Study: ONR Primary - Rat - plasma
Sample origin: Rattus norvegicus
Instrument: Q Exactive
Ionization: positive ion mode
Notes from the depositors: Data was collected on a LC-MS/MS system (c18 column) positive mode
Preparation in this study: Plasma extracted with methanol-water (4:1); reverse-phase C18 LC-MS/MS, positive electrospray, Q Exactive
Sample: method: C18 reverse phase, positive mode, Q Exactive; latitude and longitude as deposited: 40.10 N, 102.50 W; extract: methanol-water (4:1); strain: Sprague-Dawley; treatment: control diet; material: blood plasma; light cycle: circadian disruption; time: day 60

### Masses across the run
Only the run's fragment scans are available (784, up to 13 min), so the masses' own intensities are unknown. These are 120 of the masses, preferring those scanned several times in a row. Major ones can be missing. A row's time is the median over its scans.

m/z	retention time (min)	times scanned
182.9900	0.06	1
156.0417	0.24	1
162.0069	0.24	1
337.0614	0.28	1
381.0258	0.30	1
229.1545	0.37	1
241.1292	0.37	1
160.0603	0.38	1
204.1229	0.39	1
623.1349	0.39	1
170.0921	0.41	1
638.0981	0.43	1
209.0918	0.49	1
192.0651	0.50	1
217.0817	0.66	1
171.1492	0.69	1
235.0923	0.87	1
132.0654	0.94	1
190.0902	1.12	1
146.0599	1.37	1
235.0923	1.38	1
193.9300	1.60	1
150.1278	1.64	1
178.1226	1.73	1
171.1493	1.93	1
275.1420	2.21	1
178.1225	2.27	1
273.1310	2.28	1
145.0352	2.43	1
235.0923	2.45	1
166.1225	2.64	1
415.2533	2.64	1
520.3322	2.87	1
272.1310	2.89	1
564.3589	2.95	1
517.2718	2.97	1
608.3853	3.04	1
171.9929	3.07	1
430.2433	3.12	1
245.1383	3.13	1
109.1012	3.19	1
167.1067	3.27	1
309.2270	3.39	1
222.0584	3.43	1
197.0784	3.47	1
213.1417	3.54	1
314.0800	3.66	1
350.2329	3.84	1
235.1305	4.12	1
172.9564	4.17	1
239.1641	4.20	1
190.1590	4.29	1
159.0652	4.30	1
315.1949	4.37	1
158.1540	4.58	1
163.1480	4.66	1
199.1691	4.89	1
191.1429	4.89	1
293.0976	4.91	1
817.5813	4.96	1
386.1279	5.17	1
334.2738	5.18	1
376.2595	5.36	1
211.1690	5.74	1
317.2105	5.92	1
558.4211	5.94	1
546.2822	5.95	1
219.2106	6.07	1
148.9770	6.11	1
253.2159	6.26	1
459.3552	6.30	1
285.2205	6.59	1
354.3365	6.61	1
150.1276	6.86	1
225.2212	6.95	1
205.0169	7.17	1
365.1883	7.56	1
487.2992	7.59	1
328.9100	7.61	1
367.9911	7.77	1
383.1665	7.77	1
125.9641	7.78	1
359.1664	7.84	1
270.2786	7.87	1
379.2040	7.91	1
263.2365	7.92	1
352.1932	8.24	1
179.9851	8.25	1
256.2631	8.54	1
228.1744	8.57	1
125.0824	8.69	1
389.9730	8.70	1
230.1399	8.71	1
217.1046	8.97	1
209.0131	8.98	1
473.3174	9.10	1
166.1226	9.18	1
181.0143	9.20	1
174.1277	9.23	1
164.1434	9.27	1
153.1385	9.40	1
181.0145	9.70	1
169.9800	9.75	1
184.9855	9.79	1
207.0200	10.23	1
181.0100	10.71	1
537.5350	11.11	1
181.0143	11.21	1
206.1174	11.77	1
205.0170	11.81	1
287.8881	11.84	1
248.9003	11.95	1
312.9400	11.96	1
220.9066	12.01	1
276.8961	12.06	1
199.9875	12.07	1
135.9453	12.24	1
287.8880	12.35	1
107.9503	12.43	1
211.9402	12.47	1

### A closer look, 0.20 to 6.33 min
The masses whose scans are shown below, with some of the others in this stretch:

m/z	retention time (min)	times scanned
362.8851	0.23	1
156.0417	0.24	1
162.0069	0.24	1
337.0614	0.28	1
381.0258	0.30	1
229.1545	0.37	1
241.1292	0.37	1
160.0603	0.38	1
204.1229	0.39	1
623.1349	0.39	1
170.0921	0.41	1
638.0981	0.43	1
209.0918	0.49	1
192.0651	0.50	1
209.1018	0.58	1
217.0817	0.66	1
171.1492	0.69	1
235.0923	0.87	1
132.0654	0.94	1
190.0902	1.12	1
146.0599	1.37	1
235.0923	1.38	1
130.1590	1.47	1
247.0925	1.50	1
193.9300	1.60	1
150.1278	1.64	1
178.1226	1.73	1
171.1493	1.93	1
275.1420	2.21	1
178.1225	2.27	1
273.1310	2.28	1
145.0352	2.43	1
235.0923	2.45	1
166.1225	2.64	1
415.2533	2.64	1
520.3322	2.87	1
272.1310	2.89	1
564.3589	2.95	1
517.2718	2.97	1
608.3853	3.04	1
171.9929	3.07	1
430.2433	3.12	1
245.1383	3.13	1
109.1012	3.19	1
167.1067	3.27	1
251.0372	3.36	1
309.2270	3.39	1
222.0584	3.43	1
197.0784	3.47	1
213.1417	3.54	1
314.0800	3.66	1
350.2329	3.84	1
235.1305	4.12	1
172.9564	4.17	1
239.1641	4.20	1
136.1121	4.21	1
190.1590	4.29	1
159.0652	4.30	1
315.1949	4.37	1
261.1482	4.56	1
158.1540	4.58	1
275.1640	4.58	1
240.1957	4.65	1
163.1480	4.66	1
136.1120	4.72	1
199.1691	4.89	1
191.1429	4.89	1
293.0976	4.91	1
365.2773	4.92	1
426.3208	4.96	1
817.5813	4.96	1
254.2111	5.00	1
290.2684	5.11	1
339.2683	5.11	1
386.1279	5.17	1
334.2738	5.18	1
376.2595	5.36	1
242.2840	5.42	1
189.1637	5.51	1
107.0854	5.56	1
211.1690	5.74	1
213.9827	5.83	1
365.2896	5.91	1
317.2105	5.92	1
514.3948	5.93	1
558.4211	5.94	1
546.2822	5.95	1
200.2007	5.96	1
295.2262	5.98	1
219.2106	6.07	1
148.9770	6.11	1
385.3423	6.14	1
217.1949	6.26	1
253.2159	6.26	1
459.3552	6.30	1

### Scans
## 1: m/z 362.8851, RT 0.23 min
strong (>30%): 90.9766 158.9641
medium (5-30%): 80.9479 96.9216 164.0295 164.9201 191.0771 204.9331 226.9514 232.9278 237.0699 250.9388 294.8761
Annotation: Reads as inorganic or metal-containing ion.

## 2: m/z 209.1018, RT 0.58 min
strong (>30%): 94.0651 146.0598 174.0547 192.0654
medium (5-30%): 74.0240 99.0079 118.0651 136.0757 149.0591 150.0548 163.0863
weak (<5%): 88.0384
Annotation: Small ions: 136.0757 C8H10NO+, 94.0651 C6H8N+, 74.0240 C2H4NO2+. Often a marker: 136.0757 (tyrosine immonium); isomers are possible. No confident formula. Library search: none.

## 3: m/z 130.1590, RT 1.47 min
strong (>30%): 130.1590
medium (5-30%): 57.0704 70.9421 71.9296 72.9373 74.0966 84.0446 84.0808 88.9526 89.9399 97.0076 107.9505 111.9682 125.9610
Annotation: Composition C8H20N+; not identified further.

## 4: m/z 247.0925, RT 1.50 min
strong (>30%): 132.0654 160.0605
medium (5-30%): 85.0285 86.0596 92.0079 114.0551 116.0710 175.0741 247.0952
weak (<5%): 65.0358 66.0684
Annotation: Composition C9H15N2O6+; not identified further.
Chance of each structure:
  O=C(O)CN(CO)CCN(CC(=O)O)CC(=O)O as [M+H-H2O]+ 0.10
  C=[N+](CCN(CC(=O)O)CC(=O)O)CC(=O)O as [M]+ 0.07
  O=C(O)CN(CCN1COC(=O)C1)CC(=O)O as [M+H]+ (in silico) 0.03
  not listed 0.80
Peak assignments:
  m/z 85.0285 C4H5O2+
  m/z 86.0596 C4H8NO+
  m/z 114.0551 C5H8NO2+
  m/z 116.0710 C5H10NO2+
  m/z 132.0654 C5H10NO3+
  m/z 160.0605 C6H10NO4+
  m/z 247.0952 precursor

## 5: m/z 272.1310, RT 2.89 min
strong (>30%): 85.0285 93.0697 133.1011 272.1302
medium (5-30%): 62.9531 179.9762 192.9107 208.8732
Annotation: Composition C13H22NO3S+; not identified further. A better scan would help confirm this.
Peak assignments:
  m/z 85.0285 C4H5O2+
  m/z 93.0697 C7H9+
  m/z 133.1011 C10H13+
  m/z 272.1302 precursor

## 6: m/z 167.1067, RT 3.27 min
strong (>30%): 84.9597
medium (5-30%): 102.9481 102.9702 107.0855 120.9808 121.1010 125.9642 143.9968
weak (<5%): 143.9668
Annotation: Best ion formula, uncertain: C10H15O2+. This ion alone may not settle the call. Much of the strong signal is not assigned to this ion.

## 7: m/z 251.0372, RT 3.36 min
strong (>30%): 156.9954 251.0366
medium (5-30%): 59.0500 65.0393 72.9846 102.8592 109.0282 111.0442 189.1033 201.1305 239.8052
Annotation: [M+H]+ of C12H10O4S, probably Bisphenol S, O=S(=O)(c1ccc(O)cc1)c1ccc(O)cc1.
Chance of each structure for C12H10O4S [M+H]+:
  Bisphenol S, O=S(=O)(c1ccc(O)cc1)c1ccc(O)cc1 0.75
  not listed 0.25
Peak assignments:
  m/z 65.0393 C5H5+
  m/z 109.0282 C6H5O2+
  m/z 111.0442 C6H7O2+
  m/z 156.9954 C6H5O3S+ from *S(=O)(=O)c1ccc(O)cc1
  m/z 251.0366 precursor

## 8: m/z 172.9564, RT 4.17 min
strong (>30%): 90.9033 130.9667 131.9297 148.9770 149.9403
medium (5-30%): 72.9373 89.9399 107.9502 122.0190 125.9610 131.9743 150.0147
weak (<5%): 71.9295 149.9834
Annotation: Reads as inorganic or metal-containing ion.

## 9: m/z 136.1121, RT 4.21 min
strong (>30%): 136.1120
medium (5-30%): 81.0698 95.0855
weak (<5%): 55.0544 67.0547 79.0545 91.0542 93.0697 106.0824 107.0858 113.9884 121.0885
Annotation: Composition C9H14N+; not identified further.
Peak assignments:
  m/z 55.0544 C4H7+
  m/z 67.0547 C5H7+
  m/z 79.0545 C6H7+
  m/z 81.0698 C6H9+
  m/z 91.0542 C7H7+
  m/z 93.0697 C7H9+
  m/z 95.0855 C7H11+
  m/z 107.0858 C8H11+
  m/z 121.0885 C8H11N+•
  m/z 136.1120 precursor

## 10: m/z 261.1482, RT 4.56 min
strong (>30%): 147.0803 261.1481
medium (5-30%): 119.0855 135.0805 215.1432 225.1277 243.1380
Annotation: Composition C16H21O3+; not identified further.
Peak assignments:
  m/z 119.0855 C9H11+
  m/z 135.0805 C9H11O+
  m/z 147.0803 C10H11O+
  m/z 215.1432 C15H19O+
  m/z 225.1277 C16H17O+
  m/z 243.1380 C16H19O2+
  m/z 261.1481 precursor

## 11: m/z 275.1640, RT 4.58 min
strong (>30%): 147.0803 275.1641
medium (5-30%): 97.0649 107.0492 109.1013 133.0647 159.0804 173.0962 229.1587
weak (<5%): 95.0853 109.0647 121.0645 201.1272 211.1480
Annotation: Composition C17H23O3+; not identified further.
Peak assignments:
  m/z 95.0853 C7H11+
  m/z 97.0649 C6H9O+
  m/z 107.0492 C7H7O+
  m/z 109.0647 C7H9O+
  m/z 109.1013 C8H13+
  m/z 121.0645 C8H9O+
  m/z 133.0647 C9H9O+
  m/z 147.0803 C10H11O+
  m/z 159.0804 C11H11O+
  m/z 173.0962 C12H13O+
  m/z 201.1272 C14H17O+
  m/z 211.1480 C16H19+
  m/z 229.1587 C16H21O+
  m/z 275.1641 precursor

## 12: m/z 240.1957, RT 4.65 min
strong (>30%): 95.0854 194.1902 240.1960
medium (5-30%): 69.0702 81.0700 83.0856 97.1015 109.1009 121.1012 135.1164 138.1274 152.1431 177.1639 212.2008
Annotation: Composition C14H26NO2+; not identified further.
Chance of each structure:
  14-amino-14-oxotetradecanoic acid, NC(=O)CCCCCCCCCCCCC(=O)O as [M+H-H2O]+ (in silico) 0.11
  azacyclopentadecane-2,15-dione, O=C1CCCCCCCCCCCCC(=O)N1 as [M+H]+ 0.09
  13-cyanotridecanoic acid, N#CCCCCCCCCCCCCC(=O)O as [M+H]+ 0.05
  not listed 0.75
Peak assignments:
  m/z 69.0702 C5H9+
  m/z 81.0700 C6H9+
  m/z 83.0856 C6H11+
  m/z 95.0854 C7H11+
  m/z 97.1015 C7H13+
  m/z 109.1009 C8H13+
  m/z 121.1012 C9H13+
  m/z 135.1164 C10H15+
  m/z 138.1274 C9H16N+
  m/z 152.1431 C10H18N+
  m/z 177.1639 C13H21+
  m/z 194.1902 C13H24N+
  m/z 212.2008 C13H26NO+
  m/z 240.1960 precursor

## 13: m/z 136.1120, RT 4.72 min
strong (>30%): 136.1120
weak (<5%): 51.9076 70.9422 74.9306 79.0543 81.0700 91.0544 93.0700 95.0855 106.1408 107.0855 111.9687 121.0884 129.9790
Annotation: Composition C9H14N+; not identified further.
Peak assignments:
  m/z 79.0543 C6H7+
  m/z 81.0700 C6H9+
  m/z 91.0544 C7H7+
  m/z 93.0700 C7H9+
  m/z 95.0855 C7H11+
  m/z 107.0855 C8H11+
  m/z 121.0884 C8H11N+•
  m/z 136.1120 precursor

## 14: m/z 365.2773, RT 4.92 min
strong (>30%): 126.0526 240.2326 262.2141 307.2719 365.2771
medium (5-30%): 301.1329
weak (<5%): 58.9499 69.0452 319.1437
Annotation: Lauramidopropyl betaine, CCCCCCCCCCCC(=O)NCCC[N+](C)(C)CC(=O)[O-] or a close isomer (C19H38N2O3, [M+Na]+).
Peak assignments:
  m/z 69.0452 C3H5N2+
  m/z 126.0526 C4H9NNaO2+
  m/z 240.2326 C15H30NO+
  m/z 262.2141 C15H29NNaO+
  m/z 307.2719 C17H36N2NaO+
  m/z 365.2771 precursor

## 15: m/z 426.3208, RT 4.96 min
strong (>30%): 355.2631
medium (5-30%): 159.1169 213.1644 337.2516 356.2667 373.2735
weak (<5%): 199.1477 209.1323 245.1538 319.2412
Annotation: Putatively cholic acid (C24H40O5, [M+NH4]+): C12(C)CCC(O)CC1CC(O)C1C2CC(O)C2(C)C(C(C)CCC(=O)O)CCC12 A positional isomer or stereoisomer could give the same spectrum.
Peak assignments:
  m/z 159.1169 C12H15+
  m/z 199.1477 C15H19+
  m/z 209.1323 C16H17+
  m/z 213.1644 C16H21+
  m/z 337.2516 C24H33O+
  m/z 355.2631 C24H35O2+
  m/z 373.2735 C24H37O3+

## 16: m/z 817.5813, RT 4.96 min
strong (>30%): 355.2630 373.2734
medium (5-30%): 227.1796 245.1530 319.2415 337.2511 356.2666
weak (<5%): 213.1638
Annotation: Elutes with scan 15, and together they fit one molecule, C24H40O5, as [M+NH4]+ there and [2M+H]+ here. The ion is then C48H81O10+.
Peak assignments:
  m/z 213.1638 C16H21+
  m/z 227.1796 C17H23+
  m/z 245.1530 C16H21O2+
  m/z 319.2415 C24H31+
  m/z 337.2511 C24H33O+
  m/z 355.2630 C24H35O2+
  m/z 373.2734 C24H37O3+

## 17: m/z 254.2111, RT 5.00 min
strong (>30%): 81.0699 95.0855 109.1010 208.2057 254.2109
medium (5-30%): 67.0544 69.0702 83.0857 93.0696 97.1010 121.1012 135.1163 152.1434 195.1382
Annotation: Composition C15H28NO2+; not identified further.
Peak assignments:
  m/z 67.0544 C5H7+
  m/z 69.0702 C5H9+
  m/z 81.0699 C6H9+
  m/z 83.0857 C6H11+
  m/z 93.0696 C7H9+
  m/z 95.0855 C7H11+
  m/z 97.1010 C7H13+
  m/z 109.1010 C8H13+
  m/z 121.1012 C9H13+
  m/z 135.1163 C10H15+
  m/z 152.1434 C10H18N+
  m/z 195.1382 C12H19O2+
  m/z 208.2057 C14H26N+
  m/z 254.2109 precursor

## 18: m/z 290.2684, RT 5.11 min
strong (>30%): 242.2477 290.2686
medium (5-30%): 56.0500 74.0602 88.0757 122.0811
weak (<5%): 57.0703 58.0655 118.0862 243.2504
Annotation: C16H36NO3+; most likely C16H35NO3 as [M+H]+. No structure assigned.
Chance of each structure for C16H35NO3 [M+H]+:
  N,N-bis(2-hydroxyethyl)dodecan-1-amine oxide, CCCCCCCCCCCC[N+]([O-])(CCO)CCO 0.49
  not listed 0.51
Peak assignments:
  m/z 56.0500 C3H6N+
  m/z 57.0703 C4H9+
  m/z 58.0655 C3H8N+
  m/z 74.0602 C3H8NO+
  m/z 88.0757 C4H10NO+
  m/z 118.0862 C5H12NO2+
  m/z 122.0811 C4H12NO3+
  m/z 242.2477 C15H32NO+
  m/z 290.2686 precursor

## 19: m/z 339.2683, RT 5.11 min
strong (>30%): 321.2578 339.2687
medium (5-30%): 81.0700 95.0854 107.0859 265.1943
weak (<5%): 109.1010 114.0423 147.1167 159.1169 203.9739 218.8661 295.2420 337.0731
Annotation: Best ion formula, uncertain: C24H35O+.
Peak assignments:
  m/z 81.0700 C6H9+
  m/z 95.0854 C7H11+
  m/z 107.0859 C8H11+
  m/z 109.1010 C8H13+
  m/z 147.1167 C11H15+
  m/z 159.1169 C12H15+
  m/z 265.1943 C20H25+
  m/z 295.2420 C22H31+
  m/z 321.2578 C24H33+
  m/z 339.2687 precursor

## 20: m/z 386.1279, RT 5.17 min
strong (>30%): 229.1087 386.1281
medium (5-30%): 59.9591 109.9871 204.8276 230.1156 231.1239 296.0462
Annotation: C18H20N5O3S+; most likely C18H19N5O3S as [M+H]+. No structure assigned.
Chance of each structure for C18H19N5O3S [M+H]+:
  Nc1ccc(S(=O)(=O)Nc2nc3ccccc3nc2N2CCOCC2)cc1 0.11
  not listed 0.89
Peak assignments:
  m/z 109.9871 C4NO3+
  m/z 229.1087 C12H13N4O+
  m/z 230.1156 C12H14N4O+•
  m/z 231.1239 C12H15N4O+
  m/z 386.1281 precursor

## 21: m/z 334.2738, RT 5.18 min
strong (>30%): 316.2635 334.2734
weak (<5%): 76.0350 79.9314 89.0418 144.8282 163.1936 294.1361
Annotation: Composition C21H36NO2+; not identified further.
Peak assignments:
  m/z 316.2635 C21H34NO+
  m/z 334.2734 precursor

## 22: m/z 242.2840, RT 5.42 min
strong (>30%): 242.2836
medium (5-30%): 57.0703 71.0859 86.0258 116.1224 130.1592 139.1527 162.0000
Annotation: Composition C16H36N+; not identified further.
Peak assignments:
  m/z 57.0703 C4H9+
  m/z 71.0859 C5H11+
  m/z 130.1592 C8H20N+
  m/z 242.2836 precursor

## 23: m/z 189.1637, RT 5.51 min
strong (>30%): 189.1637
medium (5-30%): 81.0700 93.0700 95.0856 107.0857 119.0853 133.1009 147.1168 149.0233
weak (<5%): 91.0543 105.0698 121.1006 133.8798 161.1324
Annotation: Composition C14H21+; not identified further.
Peak assignments:
  m/z 81.0700 C6H9+
  m/z 91.0543 C7H7+
  m/z 93.0700 C7H9+
  m/z 95.0856 C7H11+
  m/z 105.0698 C8H9+
  m/z 107.0857 C8H11+
  m/z 119.0853 C9H11+
  m/z 121.1006 C9H13+
  m/z 133.1009 C10H13+
  m/z 147.1168 C11H15+
  m/z 161.1324 C12H17+
  m/z 189.1637 precursor

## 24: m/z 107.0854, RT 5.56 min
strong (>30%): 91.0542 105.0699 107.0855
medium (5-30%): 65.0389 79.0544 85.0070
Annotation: Composition C8H11+; not identified further.
Peak assignments:
  m/z 65.0389 C5H5+
  m/z 79.0544 C6H7+
  m/z 91.0542 C7H7+
  m/z 107.0855 precursor

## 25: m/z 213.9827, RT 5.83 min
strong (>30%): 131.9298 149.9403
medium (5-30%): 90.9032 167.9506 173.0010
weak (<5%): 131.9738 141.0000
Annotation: Reads as inorganic or metal-containing ion.

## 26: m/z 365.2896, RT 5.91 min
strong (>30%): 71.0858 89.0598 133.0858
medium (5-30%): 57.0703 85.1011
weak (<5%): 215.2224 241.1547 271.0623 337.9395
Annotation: C19H41O6+; most likely C19H40O6 as [M+H]+. No structure assigned.
Peak assignments:
  m/z 57.0703 C4H9+
  m/z 71.0858 C5H11+
  m/z 85.1011 C6H13+
  m/z 89.0598 C4H9O2+
  m/z 133.0858 C6H13O3+

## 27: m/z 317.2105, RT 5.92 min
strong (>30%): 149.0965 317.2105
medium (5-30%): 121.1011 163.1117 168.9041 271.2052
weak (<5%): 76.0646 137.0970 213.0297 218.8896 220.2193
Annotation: C20H29O3+; most likely C20H28O3 as [M+H]+. No structure assigned.
Chance of each structure for C20H28O3 [M+H]+:
  12-Hydroxydehydroabietic Acid, CC(C)c1cc2c(cc1O)C1(C)CCCC(C)(C(=O)O)C1CC2 0.38
  4beta-Carboxy-19-nortotarol, CC(C)c1c(O)ccc2c1CCC1C(C)(C(=O)O)CCCC21C 0.05
  not listed 0.57
Peak assignments:
  m/z 121.1011 C9H13+
  m/z 137.0970 C9H13O+
  m/z 149.0965 C10H13O+
  m/z 163.1117 C11H15O+
  m/z 271.2052 C19H27O+
  m/z 317.2105 precursor

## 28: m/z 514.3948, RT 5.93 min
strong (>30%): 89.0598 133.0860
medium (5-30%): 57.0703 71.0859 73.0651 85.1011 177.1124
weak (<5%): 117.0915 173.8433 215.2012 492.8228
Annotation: C25H56NO9+; most likely C25H52O9 as [M+NH4]+. No structure assigned.
Chance of each structure for C25H52O9 [M+NH4]+:
  CCCCCCCCCOCCOCCOCCOCCOCCOCCOCCOCCO 0.46
  CC(C)CCCCCCOCCOCCOCCOCCOCCOCCOCCOCCO (in silico) 0.03
  not listed 0.51
Peak assignments:
  m/z 57.0703 C4H9+
  m/z 71.0859 C5H11+
  m/z 73.0651 C4H9O+
  m/z 85.1011 C6H13+
  m/z 89.0598 C4H9O2+
  m/z 117.0915 C6H13O2+
  m/z 133.0860 C6H13O3+
  m/z 177.1124 C8H17O4+
  m/z 215.2012 C13H27O2+

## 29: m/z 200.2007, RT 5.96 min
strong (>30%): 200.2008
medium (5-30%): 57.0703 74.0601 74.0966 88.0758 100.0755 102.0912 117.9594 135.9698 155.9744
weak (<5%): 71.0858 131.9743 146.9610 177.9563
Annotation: C12H26NO+; most likely C12H25NO as [M+H]+. No structure assigned.
Chance of each structure for C12H25NO [M+H]+:
  N,N-diethyloctanamide, CCCCCCCC(=O)N(CC)CC 0.09
  Dodecanamide, CCCCCCCCCCCC(N)=O 0.07
  not listed 0.84
Peak assignments:
  m/z 57.0703 C4H9+
  m/z 71.0858 C5H11+
  m/z 74.0601 C3H8NO+
  m/z 74.0966 C4H12N+
  m/z 88.0758 C4H10NO+
  m/z 100.0755 C5H10NO+
  m/z 102.0912 C5H12NO+
  m/z 200.2008 precursor

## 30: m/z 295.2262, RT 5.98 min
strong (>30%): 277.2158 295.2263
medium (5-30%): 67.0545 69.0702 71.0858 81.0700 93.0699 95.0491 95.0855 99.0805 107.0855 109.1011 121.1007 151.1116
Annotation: Composition C18H31O3+; not identified further.
Peak assignments:
  m/z 67.0545 C5H7+
  m/z 69.0702 C5H9+
  m/z 71.0858 C5H11+
  m/z 81.0700 C6H9+
  m/z 93.0699 C7H9+
  m/z 95.0491 C6H7O+
  m/z 95.0855 C7H11+
  m/z 99.0805 C6H11O+
  m/z 107.0855 C8H11+
  m/z 109.1011 C8H13+
  m/z 121.1007 C9H13+
  m/z 151.1116 C10H15O+
  m/z 277.2158 C18H29O2+
  m/z 295.2263 precursor

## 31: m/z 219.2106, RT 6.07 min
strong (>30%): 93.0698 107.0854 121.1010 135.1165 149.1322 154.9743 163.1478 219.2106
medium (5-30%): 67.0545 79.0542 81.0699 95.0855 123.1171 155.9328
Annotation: Composition C16H27+; not identified further.
Peak assignments:
  m/z 67.0545 C5H7+
  m/z 79.0542 C6H7+
  m/z 81.0699 C6H9+
  m/z 93.0698 C7H9+
  m/z 95.0855 C7H11+
  m/z 107.0854 C8H11+
  m/z 121.1010 C9H13+
  m/z 123.1171 C9H15+
  m/z 135.1165 C10H15+
  m/z 149.1322 C11H17+
  m/z 163.1478 C12H19+
  m/z 219.2106 precursor

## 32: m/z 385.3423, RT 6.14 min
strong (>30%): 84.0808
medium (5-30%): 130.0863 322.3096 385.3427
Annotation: C22H45N2O3+; most likely C22H44N2O3 as [M+H]+. No structure assigned.
Chance of each structure for C22H44N2O3 [M+H]+:
  2-amino-6-(hexadecanoylamino)hexanoic acid, CCCCCCCCCCCCCCCC(=O)NCCCCC(N)C(=O)O 0.18
  Lys-C16:0, CCCCCCCCCCCCCCCC(=O)NC(CCCCN)C(=O)O 0.12
  not listed 0.70
Peak assignments:
  m/z 84.0808 C5H10N+
  m/z 130.0863 C6H12NO2+
  m/z 322.3096 C21H40NO+
  m/z 385.3427 precursor

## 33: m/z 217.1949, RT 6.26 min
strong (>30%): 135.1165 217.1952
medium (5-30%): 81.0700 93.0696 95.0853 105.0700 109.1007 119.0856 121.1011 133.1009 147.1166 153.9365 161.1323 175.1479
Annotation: Composition C16H25+; not identified further.
Peak assignments:
  m/z 81.0700 C6H9+
  m/z 93.0696 C7H9+
  m/z 95.0853 C7H11+
  m/z 105.0700 C8H9+
  m/z 109.1007 C8H13+
  m/z 119.0856 C9H11+
  m/z 121.1011 C9H13+
  m/z 133.1009 C10H13+
  m/z 135.1165 C10H15+
  m/z 147.1166 C11H15+
  m/z 161.1323 C12H17+
  m/z 175.1479 C13H19+
  m/z 217.1952 precursor

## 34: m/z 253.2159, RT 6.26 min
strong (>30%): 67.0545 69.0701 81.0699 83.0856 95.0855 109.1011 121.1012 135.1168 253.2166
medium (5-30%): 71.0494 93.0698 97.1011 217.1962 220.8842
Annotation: Composition C16H29O2+; not identified further.
Peak assignments:
  m/z 67.0545 C5H7+
  m/z 69.0701 C5H9+
  m/z 71.0494 C4H7O+
  m/z 81.0699 C6H9+
  m/z 83.0856 C6H11+
  m/z 93.0698 C7H9+
  m/z 95.0855 C7H11+
  m/z 97.1011 C7H13+
  m/z 109.1011 C8H13+
  m/z 121.1012 C9H13+
  m/z 135.1168 C10H15+
  m/z 253.2166 precursor

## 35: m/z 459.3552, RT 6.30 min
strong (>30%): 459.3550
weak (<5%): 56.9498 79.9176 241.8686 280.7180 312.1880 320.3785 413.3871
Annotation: Best ion formula, uncertain: C26H48N2NaO3+. This ion alone may not settle the call.

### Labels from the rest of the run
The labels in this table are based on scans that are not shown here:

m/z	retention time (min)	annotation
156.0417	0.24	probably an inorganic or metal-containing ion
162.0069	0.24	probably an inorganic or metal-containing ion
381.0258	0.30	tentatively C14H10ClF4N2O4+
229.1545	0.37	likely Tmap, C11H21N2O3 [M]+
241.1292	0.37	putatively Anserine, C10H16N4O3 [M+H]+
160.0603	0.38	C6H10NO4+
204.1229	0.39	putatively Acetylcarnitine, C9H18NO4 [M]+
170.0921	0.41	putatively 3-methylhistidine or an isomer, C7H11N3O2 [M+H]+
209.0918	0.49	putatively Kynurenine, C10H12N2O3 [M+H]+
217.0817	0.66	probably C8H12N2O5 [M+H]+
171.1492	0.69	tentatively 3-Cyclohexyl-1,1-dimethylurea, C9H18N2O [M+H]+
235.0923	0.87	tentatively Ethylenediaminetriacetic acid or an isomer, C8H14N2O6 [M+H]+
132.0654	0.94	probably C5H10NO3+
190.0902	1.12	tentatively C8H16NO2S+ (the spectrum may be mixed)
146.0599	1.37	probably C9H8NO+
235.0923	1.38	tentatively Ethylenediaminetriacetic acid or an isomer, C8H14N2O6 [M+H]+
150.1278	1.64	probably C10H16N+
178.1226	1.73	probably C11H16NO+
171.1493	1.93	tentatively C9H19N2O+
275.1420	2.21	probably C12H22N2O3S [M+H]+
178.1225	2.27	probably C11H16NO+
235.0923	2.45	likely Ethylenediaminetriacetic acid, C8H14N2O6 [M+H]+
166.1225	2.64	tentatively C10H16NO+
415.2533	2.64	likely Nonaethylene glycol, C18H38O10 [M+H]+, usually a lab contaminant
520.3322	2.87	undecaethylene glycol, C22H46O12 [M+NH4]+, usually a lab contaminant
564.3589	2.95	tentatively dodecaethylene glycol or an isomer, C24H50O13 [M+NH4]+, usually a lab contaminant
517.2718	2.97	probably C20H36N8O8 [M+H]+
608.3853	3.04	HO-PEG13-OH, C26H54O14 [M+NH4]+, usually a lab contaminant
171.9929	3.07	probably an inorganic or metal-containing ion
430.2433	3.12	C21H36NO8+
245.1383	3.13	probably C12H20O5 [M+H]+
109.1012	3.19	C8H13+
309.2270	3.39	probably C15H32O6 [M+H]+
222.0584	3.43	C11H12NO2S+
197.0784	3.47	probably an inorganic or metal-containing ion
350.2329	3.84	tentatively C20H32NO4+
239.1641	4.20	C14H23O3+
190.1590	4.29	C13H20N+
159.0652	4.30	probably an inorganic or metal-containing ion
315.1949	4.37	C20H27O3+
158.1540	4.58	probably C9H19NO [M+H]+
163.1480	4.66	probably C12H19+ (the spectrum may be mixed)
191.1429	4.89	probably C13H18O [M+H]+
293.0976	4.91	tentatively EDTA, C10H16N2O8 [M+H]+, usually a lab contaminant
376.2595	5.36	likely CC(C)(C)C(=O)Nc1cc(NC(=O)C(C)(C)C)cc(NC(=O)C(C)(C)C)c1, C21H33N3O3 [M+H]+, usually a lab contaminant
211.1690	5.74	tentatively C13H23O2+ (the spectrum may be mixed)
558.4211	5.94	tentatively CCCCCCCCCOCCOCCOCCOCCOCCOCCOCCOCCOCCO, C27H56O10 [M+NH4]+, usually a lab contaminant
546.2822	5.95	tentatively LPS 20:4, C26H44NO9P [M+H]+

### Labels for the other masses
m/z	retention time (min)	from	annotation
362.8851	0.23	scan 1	probably an inorganic or metal-containing ion
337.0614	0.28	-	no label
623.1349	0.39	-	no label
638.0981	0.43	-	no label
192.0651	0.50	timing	probably [M+H-NH3]+ of the molecule that gives 209.0918 (putatively Kynurenine)
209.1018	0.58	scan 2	no label
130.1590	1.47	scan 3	probably C8H20N+
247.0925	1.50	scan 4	C9H15N2O6+
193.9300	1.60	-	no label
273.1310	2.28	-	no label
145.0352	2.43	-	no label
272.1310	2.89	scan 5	probably C13H22NO3S+
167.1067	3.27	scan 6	tentatively C10H15O2+ (the spectrum may be mixed)
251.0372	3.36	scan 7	likely Bisphenol S, C12H10O4S [M+H]+, usually a lab contaminant
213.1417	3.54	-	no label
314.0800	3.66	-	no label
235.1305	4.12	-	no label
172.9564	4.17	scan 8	probably an inorganic or metal-containing ion
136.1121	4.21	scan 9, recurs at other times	C9H14N+ (perhaps background, or a peak's tail)
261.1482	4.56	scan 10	C16H21O3+
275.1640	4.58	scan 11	C17H23O3+
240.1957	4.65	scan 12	C14H26NO2+
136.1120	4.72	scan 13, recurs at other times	C9H14N+ (perhaps background, or a peak's tail)
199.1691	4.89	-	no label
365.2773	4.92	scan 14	Lauramidopropyl betaine or an isomer, C19H38N2O3 [M+Na]+, usually a lab contaminant
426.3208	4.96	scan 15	putatively cholic acid, C24H40O5 [M+NH4]+
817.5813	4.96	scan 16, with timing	probably [2M+H]+ of the molecule that gives 426.3208 (putatively cholic acid)
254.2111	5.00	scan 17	C15H28NO2+
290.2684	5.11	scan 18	probably C16H35NO3 [M+H]+
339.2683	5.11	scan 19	tentatively C24H35O+
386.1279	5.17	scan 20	probably C18H19N5O3S [M+H]+
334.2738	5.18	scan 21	C21H36NO2+
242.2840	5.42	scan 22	C16H36N+
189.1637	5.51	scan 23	C14H21+
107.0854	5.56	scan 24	C8H11+
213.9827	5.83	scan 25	probably an inorganic or metal-containing ion
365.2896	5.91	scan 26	probably C19H40O6 [M+H]+
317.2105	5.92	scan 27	probably C20H28O3 [M+H]+
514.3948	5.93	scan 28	probably C25H52O9 [M+NH4]+
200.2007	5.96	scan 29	probably C12H25NO [M+H]+
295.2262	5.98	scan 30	C18H31O3+
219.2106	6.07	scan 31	C16H27+
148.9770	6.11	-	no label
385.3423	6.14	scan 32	probably C22H44N2O3 [M+H]+
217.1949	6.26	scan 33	C16H25+
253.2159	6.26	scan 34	C16H29O2+
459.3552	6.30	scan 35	tentatively C26H48N2NaO3+

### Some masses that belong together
- At 0.49 min, 2 masses probably come from one molecule, putatively Kynurenine (C10H12N2O3): 209.0918 [M+H]+ and 192.0651 [M+H-NH3]+.
- At 4.96 min, 2 masses probably come from one molecule, putatively cholic acid (C24H40O5): 426.3208 [M+NH4]+ and 817.5813 [2M+H]+.